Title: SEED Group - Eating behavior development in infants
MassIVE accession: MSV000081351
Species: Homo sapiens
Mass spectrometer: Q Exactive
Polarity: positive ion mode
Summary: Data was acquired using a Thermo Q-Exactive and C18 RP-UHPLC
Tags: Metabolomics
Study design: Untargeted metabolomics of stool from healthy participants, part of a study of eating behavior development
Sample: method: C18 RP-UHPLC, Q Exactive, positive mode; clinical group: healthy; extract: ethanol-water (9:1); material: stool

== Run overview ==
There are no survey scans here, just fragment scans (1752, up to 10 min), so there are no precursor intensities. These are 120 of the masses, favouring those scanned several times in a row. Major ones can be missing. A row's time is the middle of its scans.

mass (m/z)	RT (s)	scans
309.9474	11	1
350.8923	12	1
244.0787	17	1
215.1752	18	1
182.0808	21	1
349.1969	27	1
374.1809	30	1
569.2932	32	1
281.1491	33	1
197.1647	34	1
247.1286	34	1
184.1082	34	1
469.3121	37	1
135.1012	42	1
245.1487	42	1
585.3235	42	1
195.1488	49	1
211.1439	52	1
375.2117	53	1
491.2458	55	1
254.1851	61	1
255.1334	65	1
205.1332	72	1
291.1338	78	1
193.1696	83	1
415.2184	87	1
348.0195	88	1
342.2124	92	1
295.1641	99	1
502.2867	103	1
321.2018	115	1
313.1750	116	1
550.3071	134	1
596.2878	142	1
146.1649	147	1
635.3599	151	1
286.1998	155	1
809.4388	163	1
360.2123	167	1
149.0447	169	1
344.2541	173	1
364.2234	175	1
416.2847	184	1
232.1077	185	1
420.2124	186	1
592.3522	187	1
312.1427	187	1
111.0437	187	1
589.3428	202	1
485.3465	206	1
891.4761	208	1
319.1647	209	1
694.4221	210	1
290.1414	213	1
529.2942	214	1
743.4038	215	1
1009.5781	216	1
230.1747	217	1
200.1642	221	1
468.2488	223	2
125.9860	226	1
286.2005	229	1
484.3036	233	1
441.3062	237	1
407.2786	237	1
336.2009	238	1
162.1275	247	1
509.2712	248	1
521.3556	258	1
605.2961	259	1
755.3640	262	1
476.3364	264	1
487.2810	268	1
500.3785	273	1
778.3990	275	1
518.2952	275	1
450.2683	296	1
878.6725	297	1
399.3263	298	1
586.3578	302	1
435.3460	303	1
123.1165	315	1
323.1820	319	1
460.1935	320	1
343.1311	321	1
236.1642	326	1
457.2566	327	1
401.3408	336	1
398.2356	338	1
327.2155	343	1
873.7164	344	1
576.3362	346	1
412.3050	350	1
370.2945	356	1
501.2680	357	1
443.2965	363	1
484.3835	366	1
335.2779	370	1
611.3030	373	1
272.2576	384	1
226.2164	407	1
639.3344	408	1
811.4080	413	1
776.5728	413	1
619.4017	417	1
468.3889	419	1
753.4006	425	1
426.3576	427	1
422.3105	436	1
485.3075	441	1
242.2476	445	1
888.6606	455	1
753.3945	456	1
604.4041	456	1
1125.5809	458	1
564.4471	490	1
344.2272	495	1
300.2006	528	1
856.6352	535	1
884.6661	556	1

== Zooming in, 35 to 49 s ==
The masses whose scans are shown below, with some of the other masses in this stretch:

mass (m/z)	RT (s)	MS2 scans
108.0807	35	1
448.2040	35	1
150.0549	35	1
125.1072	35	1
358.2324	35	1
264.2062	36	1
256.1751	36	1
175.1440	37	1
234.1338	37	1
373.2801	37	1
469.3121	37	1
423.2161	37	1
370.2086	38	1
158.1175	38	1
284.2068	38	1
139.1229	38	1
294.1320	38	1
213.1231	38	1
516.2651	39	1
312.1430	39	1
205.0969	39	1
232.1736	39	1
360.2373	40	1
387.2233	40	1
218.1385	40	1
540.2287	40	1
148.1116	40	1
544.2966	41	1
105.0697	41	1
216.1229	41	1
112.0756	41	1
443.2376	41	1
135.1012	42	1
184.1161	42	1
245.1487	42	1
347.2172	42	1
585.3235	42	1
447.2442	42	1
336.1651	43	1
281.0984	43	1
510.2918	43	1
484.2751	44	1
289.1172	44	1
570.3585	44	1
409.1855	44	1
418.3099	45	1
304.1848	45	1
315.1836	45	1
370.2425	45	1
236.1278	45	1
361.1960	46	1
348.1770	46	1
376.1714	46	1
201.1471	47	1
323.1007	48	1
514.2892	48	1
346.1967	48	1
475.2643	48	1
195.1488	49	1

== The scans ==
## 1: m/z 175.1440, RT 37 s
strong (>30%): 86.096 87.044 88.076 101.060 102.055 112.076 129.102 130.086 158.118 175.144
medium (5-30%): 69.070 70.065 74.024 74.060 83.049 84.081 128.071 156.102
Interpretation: C8H19N2O2+; most likely C8H18N2O2 as [M+H]+. No structure assigned. Confidence 0.71.
Annotated peaks:
- 69.070 C5H9+
- 70.065 C4H8N+
- 74.024 C2H4NO2+
- 74.060 C3H8NO+
- 83.049 C5H7O+
- 84.081 C5H10N+ loss of C3H9NO2
- 86.096 C5H12N+ loss of C3H7NO2
- 87.044 C4H7O2+ loss of C4H12N2
- 88.076 C4H10NO+ loss of C4H9NO
- 101.060 C5H9O2+ loss of C3H10N2
- 102.055 C4H8NO2+ loss of C4H11N
- 112.076 C6H10NO+
- 129.102 C6H13N2O+ loss of C2H6O
- 130.086 C6H12NO2+ loss of C2H7N
- 158.118 C8H16NO2+ loss of NH3
- 175.144 C8H19N2O2+ precursor
Possible structures for C8H18N2O2 [M+H]+ (probability):
- ethyl N-(5-aminopentyl)carbamate, CCOC(=O)NCCCCCN 0.13
- CC(O)C(=O)NCCCCCN (in silico) 0.07
- something else 0.80

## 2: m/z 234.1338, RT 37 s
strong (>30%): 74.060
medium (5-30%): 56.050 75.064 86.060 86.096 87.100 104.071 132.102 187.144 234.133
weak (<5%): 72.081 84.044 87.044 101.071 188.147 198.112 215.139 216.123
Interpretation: C10H20NO5+; most likely C10H19NO5 as [M+H]+. No structure assigned. Confidence 0.98. Class: Carboxylic acids and derivatives.
Annotated peaks:
- 56.050 C3H6N+
- 72.081 C4H10N+
- 74.060 C3H8NO+
- 86.060 C4H8NO+
- 86.096 C5H12N+
- 87.044 C4H7O2+
- 104.071 C4H10NO2+
- 132.102 C6H14NO2+
- 234.133 C10H20NO5+ precursor

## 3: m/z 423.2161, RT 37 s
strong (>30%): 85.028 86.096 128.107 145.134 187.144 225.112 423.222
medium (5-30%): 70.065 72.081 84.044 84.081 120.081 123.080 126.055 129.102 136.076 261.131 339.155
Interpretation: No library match. No confident formula. Low-mass fragments fit 145.134 C7H17N2O+, 136.076 C8H10NO+, 129.102 C6H13N2O+, 128.107 C7H14NO+, 126.055 C6H8NO2+, 123.080 C8H11O+, 120.081 C8H10N+, 86.096 C5H12N+, 85.028 C4H5O2+, 84.081 C5H10N+, 84.044 C4H6NO+, 72.081 C4H10N+, 70.065 C4H8N+. Often a marker: 136.076 (tyrosine immonium), 120.081 (phenylalanine immonium), 86.096 (leucine or isoleucine immonium); isomers are possible.

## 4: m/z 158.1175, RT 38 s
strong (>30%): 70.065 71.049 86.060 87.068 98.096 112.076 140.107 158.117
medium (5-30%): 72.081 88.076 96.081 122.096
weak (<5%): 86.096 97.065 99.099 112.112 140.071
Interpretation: Elutes with scan 1, and together they fit one molecule, C8H18N2O2, as [M+H]+ there and [M+H-NH3]+ here. So this ion is probably C8H16NO2+.
Annotated peaks:
- 70.065 C4H8N+ loss of C4H8O2
- 71.049 C4H7O+ loss of C4H9NO
- 72.081 C4H10N+ loss of C4H6O2
- 86.060 C4H8NO+ loss of C4H8O
- 88.076 C4H10NO+ loss of C4H6O
- 96.081 C6H10N+ loss of C2H6O2
- 98.096 C6H12N+ loss of C2H4O2
- 112.076 C6H10NO+ loss of C2H6O
- 122.096 C8H12N+ loss of 2 H2O
- 140.107 C8H14NO+ loss of H2O
- 158.117 C8H16NO2+ precursor

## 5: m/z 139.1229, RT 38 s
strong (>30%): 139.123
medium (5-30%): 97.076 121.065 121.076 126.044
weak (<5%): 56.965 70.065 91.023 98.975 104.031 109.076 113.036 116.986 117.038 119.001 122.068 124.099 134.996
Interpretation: C8H15N2+; most likely C8H14N2 as [M+H]+. No structure assigned.

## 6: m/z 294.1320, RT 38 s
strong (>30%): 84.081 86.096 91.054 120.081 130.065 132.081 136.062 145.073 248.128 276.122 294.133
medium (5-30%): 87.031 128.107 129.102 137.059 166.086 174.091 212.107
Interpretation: The ion is C15H20NO5+. Confidence 0.99.
Annotated peaks:
- 84.081 C5H10N+
- 86.096 C5H12N+
- 91.054 C7H7+
- 120.081 C8H10N+
- 128.107 C7H14NO+
- 130.065 C9H8N+
- 132.081 C9H10N+
- 137.059 C8H9O2+
- 166.086 C9H12NO2+
- 174.091 C11H12NO+
- 212.107 C14H14NO+
- 248.128 C14H18NO3+ loss of CH2O2
- 276.122 C15H18NO4+ loss of H2O
- 294.133 C15H20NO5+ precursor

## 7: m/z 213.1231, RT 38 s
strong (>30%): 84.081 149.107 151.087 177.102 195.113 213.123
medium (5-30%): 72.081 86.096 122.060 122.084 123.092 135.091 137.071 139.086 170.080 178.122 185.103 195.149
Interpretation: C10H17N2O3+; most likely C10H16N2O3 as [M+H]+. No structure assigned. Confidence 0.98.
Annotated peaks:
- 72.081 C4H10N+
- 84.081 C5H10N+
- 86.096 C5H12N+
- 122.060 C7H8NO+ loss of C3H9NO2
- 123.092 C7H11N2+ loss of C3H6O3
- 135.091 C8H11N2+ loss of C2H6O3
- 137.071 C7H9N2O+ loss of C3H8O2
- 139.086 C7H11N2O+ loss of C3H6O2
- 149.107 C9H13N2+ loss of CH2O2 + H2O
- 151.087 C8H11N2O+ loss of C2H6O2
- 177.102 C10H13N2O+ loss of 2 H2O
- 195.113 C10H15N2O2+ loss of H2O
- 213.123 C10H17N2O3+ precursor

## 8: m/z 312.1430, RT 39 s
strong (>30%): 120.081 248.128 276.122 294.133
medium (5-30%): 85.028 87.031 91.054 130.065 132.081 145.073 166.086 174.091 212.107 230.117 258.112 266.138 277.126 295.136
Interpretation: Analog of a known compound (O=CC(NC(Cc1ccccc1)C(=O)O)C(O)C(O)C(O)CO); mass difference -15.9949, -O. Ion C15H22NO6+, neutral C15H21NO6. Treat the relationship as a lead only.
Annotated peaks:
- 85.028 C4H5O2+
- 91.054 C7H7+
- 120.081 C8H10N+
- 130.065 C9H8N+
- 132.081 C9H10N+
- 166.086 C9H12NO2+
- 174.091 C11H12NO+
- 212.107 C14H14NO+
- 230.117 C14H16NO2+
- 248.128 C14H18NO3+ loss of CH2O2 + H2O
- 258.112 C15H16NO3+ loss of 3 H2O
- 266.138 C14H20NO4+ loss of CH2O2
- 276.122 C15H18NO4+ loss of 2 H2O
- 294.133 C15H20NO5+ loss of H2O

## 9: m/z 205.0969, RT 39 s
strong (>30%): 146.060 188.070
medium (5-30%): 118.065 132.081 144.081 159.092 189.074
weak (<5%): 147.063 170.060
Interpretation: Neutral formula C11H12N2O2 ([M+H]+); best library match Tryptophan, SMILES NC(Cc1c[nH]c2ccccc12)C(=O)O. The spectrum does not separate it from O=C(O)CNCc1c[nH]c2ccccc12. Compound class: Indoles and derivatives.
Annotated peaks:
- 118.065 C8H8N+ loss of C3H5NO2
- 132.081 C9H10N+ loss of C2H3NO2
- 144.081 C10H10N+ loss of CH3NO2
- 146.060 C9H8NO+ loss of C2H5NO
- 159.092 C10H11N2+ loss of CH2O2
- 170.060 C11H8NO+ loss of H2O + NH3
- 188.070 C11H10NO2+ loss of NH3

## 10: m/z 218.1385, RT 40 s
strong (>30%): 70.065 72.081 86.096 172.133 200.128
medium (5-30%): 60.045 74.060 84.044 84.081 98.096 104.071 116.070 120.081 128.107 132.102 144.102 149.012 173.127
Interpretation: The ion is C10H20NO4+. Confidence 1.00. Class: Carboxylic acids and derivatives.
Annotated peaks:
- 60.045 C2H6NO+
- 70.065 C4H8N+
- 72.081 C4H10N+
- 74.060 C3H8NO+
- 84.044 C4H6NO+
- 84.081 C5H10N+
- 86.096 C5H12N+
- 98.096 C6H12N+
- 104.071 C4H10NO2+
- 116.070 C5H10NO2+
- 120.081 C8H10N+
- 128.107 C7H14NO+ loss of C3H6O3
- 132.102 C6H14NO2+ loss of C4H6O2
- 144.102 C7H14NO2+ loss of C3H6O2
- 172.133 C9H18NO2+ loss of CH2O2
- 200.128 C10H18NO3+ loss of H2O

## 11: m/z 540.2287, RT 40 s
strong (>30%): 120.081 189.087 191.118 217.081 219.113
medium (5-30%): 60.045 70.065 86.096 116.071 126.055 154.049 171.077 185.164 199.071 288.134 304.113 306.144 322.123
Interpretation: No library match. No confident formula. Low-mass fragments fit 171.077 C7H11N2O3+, 126.055 C6H8NO2+, 120.081 C8H10N+, 116.071 C5H10NO2+, 86.096 C5H12N+, 70.065 C4H8N+, 60.045 C2H6NO+. Often a marker: 120.081 (phenylalanine immonium), 86.096 (leucine or isoleucine immonium), 70.065 (proline immonium); isomers are possible.

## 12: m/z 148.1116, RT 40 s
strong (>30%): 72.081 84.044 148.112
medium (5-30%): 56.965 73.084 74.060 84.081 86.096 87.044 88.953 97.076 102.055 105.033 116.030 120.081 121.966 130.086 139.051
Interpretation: Ion formula probably C10H14N+.

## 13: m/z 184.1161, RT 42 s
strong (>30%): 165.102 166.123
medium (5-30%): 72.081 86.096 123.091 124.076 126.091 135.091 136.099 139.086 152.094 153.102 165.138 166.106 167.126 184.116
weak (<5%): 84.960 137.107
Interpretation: Ion formula probably C9H15N2O2+. The selected precursor is its M+1 isotope peak. Confidence 0.62.

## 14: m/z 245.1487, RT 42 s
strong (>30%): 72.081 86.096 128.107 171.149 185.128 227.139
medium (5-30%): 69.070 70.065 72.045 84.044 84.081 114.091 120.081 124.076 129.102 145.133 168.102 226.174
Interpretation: C11H21N2O4+; most likely C11H20N2O4 as [M+H]+. No structure assigned. Confidence 0.93.
Annotated peaks:
- 69.070 C5H9+
- 70.065 C4H8N+
- 72.045 C3H6NO+
- 72.081 C4H10N+
- 84.044 C4H6NO+
- 84.081 C5H10N+
- 86.096 C5H12N+
- 114.091 C6H12NO+
- 120.081 C8H10N+
- 124.076 C7H10NO+
- 128.107 C7H14NO+
- 129.102 C6H13N2O+
- 145.133 C7H17N2O+
- 168.102 C9H14NO2+ loss of C2H7NO2
- 171.149 C9H19N2O+ loss of C2H2O3
- 185.128 C9H17N2O2+ loss of C2H4O2
- 227.139 C11H19N2O3+ loss of H2O
Possible structures for C11H20N2O4 [M+H]+ (probability):
- CC(=O)NCCCCCNC(=O)CCC(=O)O (in silico) 0.20
- something else 0.80

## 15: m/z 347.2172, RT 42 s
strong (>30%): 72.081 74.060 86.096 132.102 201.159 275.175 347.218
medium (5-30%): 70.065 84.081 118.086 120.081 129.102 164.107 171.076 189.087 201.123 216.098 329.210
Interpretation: C16H31N2O6+; most likely C16H30N2O6 as [M+H]+. No structure assigned. Confidence 0.78.
Annotated peaks:
- 70.065 C4H8N+
- 72.081 C4H10N+
- 74.060 C3H8NO+
- 84.081 C5H10N+
- 86.096 C5H12N+
- 118.086 C5H12NO2+
- 120.081 C8H10N+
- 129.102 C6H13N2O+
- 132.102 C6H14NO2+
- 164.107 C10H14NO+
- 171.076 C7H11N2O3+
- 189.087 C7H13N2O4+
- 201.123 C9H17N2O3+
- 201.159 C10H21N2O2+
- 275.175 C16H23N2O2+
- 347.218 C16H31N2O6+ precursor
Possible structures for C16H30N2O6 [M+H]+ (probability):
- CC(C)(C)OC(=O)NCCCCC(NC(=O)OC(C)(C)C)C(=O)O 0.38
- something else 0.62

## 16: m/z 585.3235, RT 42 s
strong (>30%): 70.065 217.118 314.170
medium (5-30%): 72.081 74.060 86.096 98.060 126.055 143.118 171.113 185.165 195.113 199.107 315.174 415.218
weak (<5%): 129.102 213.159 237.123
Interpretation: C26H45N6O9+; most likely C26H44N6O9 as [M+H]+. No structure assigned. Confidence 0.98. Class: Polypeptides.
Annotated peaks:
- 70.065 C4H8N+
- 72.081 C4H10N+
- 74.060 C3H8NO+
- 86.096 C5H12N+
- 98.060 C5H8NO+
- 126.055 C6H8NO2+
- 129.102 C6H13N2O+
- 143.118 C7H15N2O+
- 171.113 C8H15N2O2+
- 185.165 C10H21N2O+
- 195.113 C10H15N2O2+
- 199.107 C9H15N2O3+
- 213.159 C11H21N2O2+
- 217.118 C9H17N2O4+
- 237.123 C12H17N2O3+
- 314.170 C14H24N3O5+
- 415.218 C18H31N4O7+

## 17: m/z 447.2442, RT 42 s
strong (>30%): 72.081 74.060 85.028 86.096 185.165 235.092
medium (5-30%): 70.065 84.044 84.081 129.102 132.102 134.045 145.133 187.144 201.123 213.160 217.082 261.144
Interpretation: C19H35N4O8+; most likely C19H34N4O8 as [M+H]+. No structure assigned. Confidence 0.91.
Annotated peaks:
- 70.065 C4H8N+
- 72.081 C4H10N+
- 74.060 C3H8NO+
- 84.044 C4H6NO+
- 84.081 C5H10N+
- 85.028 C4H5O2+
- 86.096 C5H12N+
- 129.102 C6H13N2O+
- 132.102 C6H14NO2+
- 134.045 C4H8NO4+
- 145.133 C7H17N2O+
- 185.165 C10H21N2O+
- 187.144 C9H19N2O2+
- 201.123 C9H17N2O3+
- 213.160 C11H21N2O2+
- 217.082 C8H13N2O5+
- 235.092 C8H15N2O6+
- 261.144 C11H21N2O5+

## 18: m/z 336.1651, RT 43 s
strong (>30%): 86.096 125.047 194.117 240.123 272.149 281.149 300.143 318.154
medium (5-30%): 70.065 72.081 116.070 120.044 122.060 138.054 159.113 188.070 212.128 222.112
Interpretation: C14H26NO8+; most likely C14H25NO8 as [M+H]+. No structure assigned. Confidence 0.98.
Annotated peaks:
- 70.065 C4H8N+
- 72.081 C4H10N+
- 86.096 C5H12N+
- 116.070 C5H10NO2+
- 120.044 C7H6NO+
- 122.060 C7H8NO+
- 125.047 C6H7NO2+•
- 138.054 C7H8NO2+
- 188.070 C11H10NO2+
- 194.117 C11H16NO2+
- 212.128 C11H18NO3+
- 222.112 C12H16NO3+
- 240.123 C12H18NO4+
- 272.149 C13H22NO5+ loss of CH2O2 + H2O
- 300.143 C14H22NO6+ loss of 2 H2O
- 318.154 C14H24NO7+ loss of H2O

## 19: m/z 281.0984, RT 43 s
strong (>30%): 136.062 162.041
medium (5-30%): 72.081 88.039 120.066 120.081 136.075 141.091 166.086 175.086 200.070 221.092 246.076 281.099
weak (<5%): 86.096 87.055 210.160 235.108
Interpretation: C10H13N6O4+; most likely C10H12N6O4 as [M+H]+. No structure assigned. Confidence 0.97.
Annotated peaks:
- 72.081 C4H10N+
- 87.055 C3H7N2O+
- 88.039 C3H6NO2+
- 120.066 C4H10NO3+
- 136.062 C5H6N5+
- 162.041 C6H4N5O+
- 281.099 C10H13N6O4+ precursor
Possible structures for C10H12N6O4 [M+H]+ (probability):
- 3-hydroxy-2-(7H-purin-6-ylcarbamoylamino)butanoic acid, CC(O)C(NC(=O)Nc1ncnc2nc[nH]c12)C(=O)O 0.47
- something else 0.53

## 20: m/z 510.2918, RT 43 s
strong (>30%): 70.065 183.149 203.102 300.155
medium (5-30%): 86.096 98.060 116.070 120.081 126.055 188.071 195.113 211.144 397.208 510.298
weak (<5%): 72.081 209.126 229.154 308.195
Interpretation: C24H40N5O7+; most likely C24H39N5O7 as [M+H]+. No structure assigned. Confidence 0.93. Class: Polypeptides.
Annotated peaks:
- 70.065 C4H8N+
- 72.081 C4H10N+
- 86.096 C5H12N+
- 98.060 C5H8NO+
- 116.070 C5H10NO2+
- 120.081 C8H10N+
- 126.055 C6H8NO2+
- 183.149 C10H19N2O+
- 188.071 C11H10NO2+
- 195.113 C10H15N2O2+
- 203.102 C8H15N2O4+
- 211.144 C11H19N2O2+
- 229.154 C11H21N2O3+
- 300.155 C13H22N3O5+
- 308.195 C16H26N3O3+
- 397.208 C18H29N4O6+

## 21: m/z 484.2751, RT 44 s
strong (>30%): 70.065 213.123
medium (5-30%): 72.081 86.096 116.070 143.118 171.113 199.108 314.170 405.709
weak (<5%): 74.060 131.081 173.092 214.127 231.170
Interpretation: C22H38N5O7+; most likely C22H37N5O7 as [M+H]+. No structure assigned. Confidence 0.98. Class: Polypeptides.
Annotated peaks:
- 70.065 C4H8N+
- 72.081 C4H10N+
- 86.096 C5H12N+
- 116.070 C5H10NO2+
- 131.081 C5H11N2O2+
- 143.118 C7H15N2O+
- 171.113 C8H15N2O2+
- 199.108 C9H15N2O3+
- 213.123 C10H17N2O3+
- 231.170 C11H23N2O3+
- 314.170 C14H24N3O5+
Possible structures for C22H37N5O7 [M+H]+ (probability):
- CC(N)C(=O)NC(C(=O)NC(C(=O)N1CCCC1C(=O)N1CCCC1C(=O)O)C(C)O)C(C)C (in silico) 0.16
- something else 0.84

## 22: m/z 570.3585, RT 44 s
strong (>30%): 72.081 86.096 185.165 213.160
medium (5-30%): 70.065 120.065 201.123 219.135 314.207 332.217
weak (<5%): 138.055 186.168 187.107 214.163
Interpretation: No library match. No confident formula. Low-mass fragments fit 120.065 C4H10NO3+, 86.096 C5H12N+, 72.081 C4H10N+, 70.065 C4H8N+. Often a marker: 86.096 (leucine or isoleucine immonium); isomers are possible.

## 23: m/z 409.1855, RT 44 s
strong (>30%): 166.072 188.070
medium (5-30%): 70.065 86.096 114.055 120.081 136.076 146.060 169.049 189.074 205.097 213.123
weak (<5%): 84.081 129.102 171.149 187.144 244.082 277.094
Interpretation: Tentatively Tryptophan, NC(Cc1c[nH]c2ccccc12)C(=O)O (C11H12N2O2, [2M+H]+). This ion alone may not settle the call. Confidence 0.62.
Annotated peaks:
- 70.065 C4H8N+
- 84.081 C5H10N+
- 86.096 C5H12N+
- 114.055 C5H8NO2+
- 120.081 C8H10N+
- 129.102 C6H13N2O+
- 136.076 C8H10NO+
- 146.060 C9H8NO+
- 169.049 C8H9O4+
- 188.070 C11H10NO2+
- 205.097 C11H13N2O2+
- 213.123 C10H17N2O3+
- 277.094 C12H13N4O4+

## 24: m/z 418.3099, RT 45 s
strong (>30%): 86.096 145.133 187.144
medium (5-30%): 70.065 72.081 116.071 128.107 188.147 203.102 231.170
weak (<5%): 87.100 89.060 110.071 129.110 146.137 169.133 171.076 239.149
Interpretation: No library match. No confident formula. Low-mass fragments fit 145.133 C7H17N2O+, 128.107 C7H14NO+, 116.071 C5H10NO2+, 86.096 C5H12N+, 72.081 C4H10N+, 70.065 C4H8N+. Often a marker: 86.096 (leucine or isoleucine immonium), 70.065 (proline immonium); isomers are possible.

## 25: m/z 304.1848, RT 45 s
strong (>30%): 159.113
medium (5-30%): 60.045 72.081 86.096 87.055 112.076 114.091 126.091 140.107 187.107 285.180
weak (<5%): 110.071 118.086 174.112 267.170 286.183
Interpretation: Tentatively Ser-Val-Val, CC(C)C(NC(=O)C(NC(=O)C(N)CO)C(C)C)C(=O)O or a related isomer (C13H25N3O5, [M+H]+). Confidence 0.62.
Annotated peaks:
- 60.045 C2H6NO+
- 72.081 C4H10N+
- 86.096 C5H12N+
- 87.055 C3H7N2O+
- 110.071 C5H8N3+
- 112.076 C6H10NO+
- 114.091 C6H12NO+
- 118.086 C5H12NO2+
- 126.091 C7H12NO+
- 140.107 C8H14NO+
- 159.113 C7H15N2O2+
- 174.112 C8H16NO3+
- 187.107 C8H15N2O3+

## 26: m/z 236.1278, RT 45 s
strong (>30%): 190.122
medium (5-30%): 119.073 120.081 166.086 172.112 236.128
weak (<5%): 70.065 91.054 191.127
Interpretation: C13H18NO3+; most likely C13H17NO3 as [M+H]+. No structure assigned. Confidence 0.98. Class: Carboxylic acids and derivatives.
Annotated peaks:
- 119.073 C8H9N+•
- 120.081 C8H10N+
- 166.086 C9H12NO2+ loss of C4H6O
- 172.112 C12H14N+ loss of CH2O2 + H2O
- 190.122 C12H16NO+ loss of CH2O2
- 236.128 C13H18NO3+ precursor
Possible structures for C13H17NO3 [M+H]+ (probability):
- CC(=O)C(C)NC(Cc1ccccc1)C(=O)O (in silico) 0.19
- something else 0.81

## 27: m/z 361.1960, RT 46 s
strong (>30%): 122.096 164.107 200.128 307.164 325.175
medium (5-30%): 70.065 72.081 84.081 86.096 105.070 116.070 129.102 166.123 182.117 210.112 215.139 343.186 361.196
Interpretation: Ion formula probably C16H29N2O7+. Confidence 0.56.
Annotated peaks:
- 70.065 C4H8N+
- 72.081 C4H10N+
- 84.081 C5H10N+
- 86.096 C5H12N+
- 105.070 C8H9+
- 116.070 C5H10NO2+
- 122.096 C8H12N+
- 129.102 C6H13N2O+
- 164.107 C10H14NO+
- 166.123 C10H16NO+
- 182.117 C10H16NO2+
- 200.128 C10H18NO3+
- 210.112 C11H16NO3+
- 215.139 C10H19N2O3+
- 307.164 C16H23N2O4+ loss of 3 H2O
- 325.175 C16H25N2O5+ loss of 2 H2O
- 343.186 C16H27N2O6+ loss of H2O
- 361.196 C16H29N2O7+ precursor

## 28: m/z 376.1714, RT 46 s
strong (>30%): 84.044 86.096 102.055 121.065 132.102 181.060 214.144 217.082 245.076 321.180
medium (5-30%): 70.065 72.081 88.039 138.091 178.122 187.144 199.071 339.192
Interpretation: Ion formula probably C15H26N3O8+. Confidence 0.61.
Annotated peaks:
- 70.065 C4H8N+
- 72.081 C4H10N+
- 84.044 C4H6NO+
- 86.096 C5H12N+
- 88.039 C3H6NO2+
- 102.055 C4H8NO2+
- 121.065 C8H9O+
- 132.102 C6H14NO2+
- 138.091 C8H12NO+
- 178.122 C11H16NO+
- 181.060 C8H9N2O3+
- 187.144 C9H19N2O2+
- 199.071 C8H11N2O4+
- 214.144 C11H20NO3+
- 217.082 C8H13N2O5+
- 245.076 C9H13N2O6+
Possible structures for C15H25N3O8 [M+H]+ (probability):
- Glu-Asp-Leu, CC(C)CC(NC(=O)C(CC(=O)O)NC(=O)C(N)CCC(=O)O)C(=O)O 0.18
- Asp-Glu-Leu, CC(C)CC(NC(=O)C(CCC(=O)O)NC(=O)C(N)CC(=O)O)C(=O)O 0.10
- Glu-Asp-Ile, CCC(C)C(NC(=O)C(CC(=O)O)NC(=O)C(N)CCC(=O)O)C(=O)O 0.06
- Asp-Glu-Ile, CCC(C)C(NC(=O)C(CCC(=O)O)NC(=O)C(N)CC(=O)O)C(=O)O 0.05
- something else 0.61

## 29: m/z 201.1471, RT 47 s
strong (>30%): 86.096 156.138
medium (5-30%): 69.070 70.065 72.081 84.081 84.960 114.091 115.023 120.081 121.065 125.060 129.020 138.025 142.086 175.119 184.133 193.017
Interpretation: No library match. No confident formula. Low-mass fragments fit 156.138 C9H18NO+, 142.086 C7H12NO2+, 69.070 C5H9+.

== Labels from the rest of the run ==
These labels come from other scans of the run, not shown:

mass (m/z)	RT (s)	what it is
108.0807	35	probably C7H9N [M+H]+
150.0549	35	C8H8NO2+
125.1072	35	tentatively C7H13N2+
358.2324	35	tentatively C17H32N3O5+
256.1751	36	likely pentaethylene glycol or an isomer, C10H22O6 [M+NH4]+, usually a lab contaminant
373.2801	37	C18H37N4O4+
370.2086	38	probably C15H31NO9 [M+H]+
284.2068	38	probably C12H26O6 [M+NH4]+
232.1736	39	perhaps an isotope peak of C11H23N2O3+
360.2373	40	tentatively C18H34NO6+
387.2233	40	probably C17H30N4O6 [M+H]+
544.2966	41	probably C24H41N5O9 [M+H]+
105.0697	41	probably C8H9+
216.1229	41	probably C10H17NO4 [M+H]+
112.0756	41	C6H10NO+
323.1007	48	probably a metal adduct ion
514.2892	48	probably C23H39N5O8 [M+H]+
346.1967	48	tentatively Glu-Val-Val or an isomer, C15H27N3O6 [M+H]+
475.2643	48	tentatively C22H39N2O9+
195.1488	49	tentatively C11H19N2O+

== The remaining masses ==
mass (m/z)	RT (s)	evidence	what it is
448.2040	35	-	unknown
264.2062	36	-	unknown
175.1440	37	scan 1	probably C8H18N2O2 [M+H]+
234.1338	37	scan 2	probably C10H19NO5 [M+H]+
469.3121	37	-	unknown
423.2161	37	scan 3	unknown
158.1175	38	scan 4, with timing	probably [M+H-NH3]+ of the molecule that gives 175.1440 (C8H18N2O2)
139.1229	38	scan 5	probably C8H14N2 [M+H]+
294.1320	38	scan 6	C15H20NO5+
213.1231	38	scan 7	probably C10H16N2O3 [M+H]+
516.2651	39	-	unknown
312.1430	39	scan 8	C15H22NO6+
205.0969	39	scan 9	putatively Tryptophan or an isomer, C11H12N2O2 [M+H]+
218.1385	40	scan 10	C10H20NO4+
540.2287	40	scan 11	unknown
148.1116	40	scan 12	tentatively C10H14N+
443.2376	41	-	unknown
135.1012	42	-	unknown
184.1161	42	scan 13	perhaps an isotope peak of C9H15N2O2+
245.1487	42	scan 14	probably C11H20N2O4 [M+H]+
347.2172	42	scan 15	probably C16H30N2O6 [M+H]+
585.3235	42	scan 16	probably C26H44N6O9 [M+H]+
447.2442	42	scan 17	probably C19H34N4O8 [M+H]+
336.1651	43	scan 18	probably C14H25NO8 [M+H]+
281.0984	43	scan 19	probably C10H12N6O4 [M+H]+
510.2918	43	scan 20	probably C24H39N5O7 [M+H]+
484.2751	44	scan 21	probably C22H37N5O7 [M+H]+
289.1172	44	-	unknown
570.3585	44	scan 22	unknown
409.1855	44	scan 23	tentatively Tryptophan, C11H12N2O2 [2M+H]+
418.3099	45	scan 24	unknown
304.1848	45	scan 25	tentatively Ser-Val-Val or an isomer, C13H25N3O5 [M+H]+
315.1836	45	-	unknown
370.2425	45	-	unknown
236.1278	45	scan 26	probably C13H17NO3 [M+H]+
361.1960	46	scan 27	tentatively C16H29N2O7+
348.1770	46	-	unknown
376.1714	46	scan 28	tentatively C15H26N3O8+
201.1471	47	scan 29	unknown

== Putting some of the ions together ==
- At 37 s, 2 masses probably come from one molecule, C8H18N2O2: 175.1440 [M+H]+ and 158.1175 [M+H-NH3]+.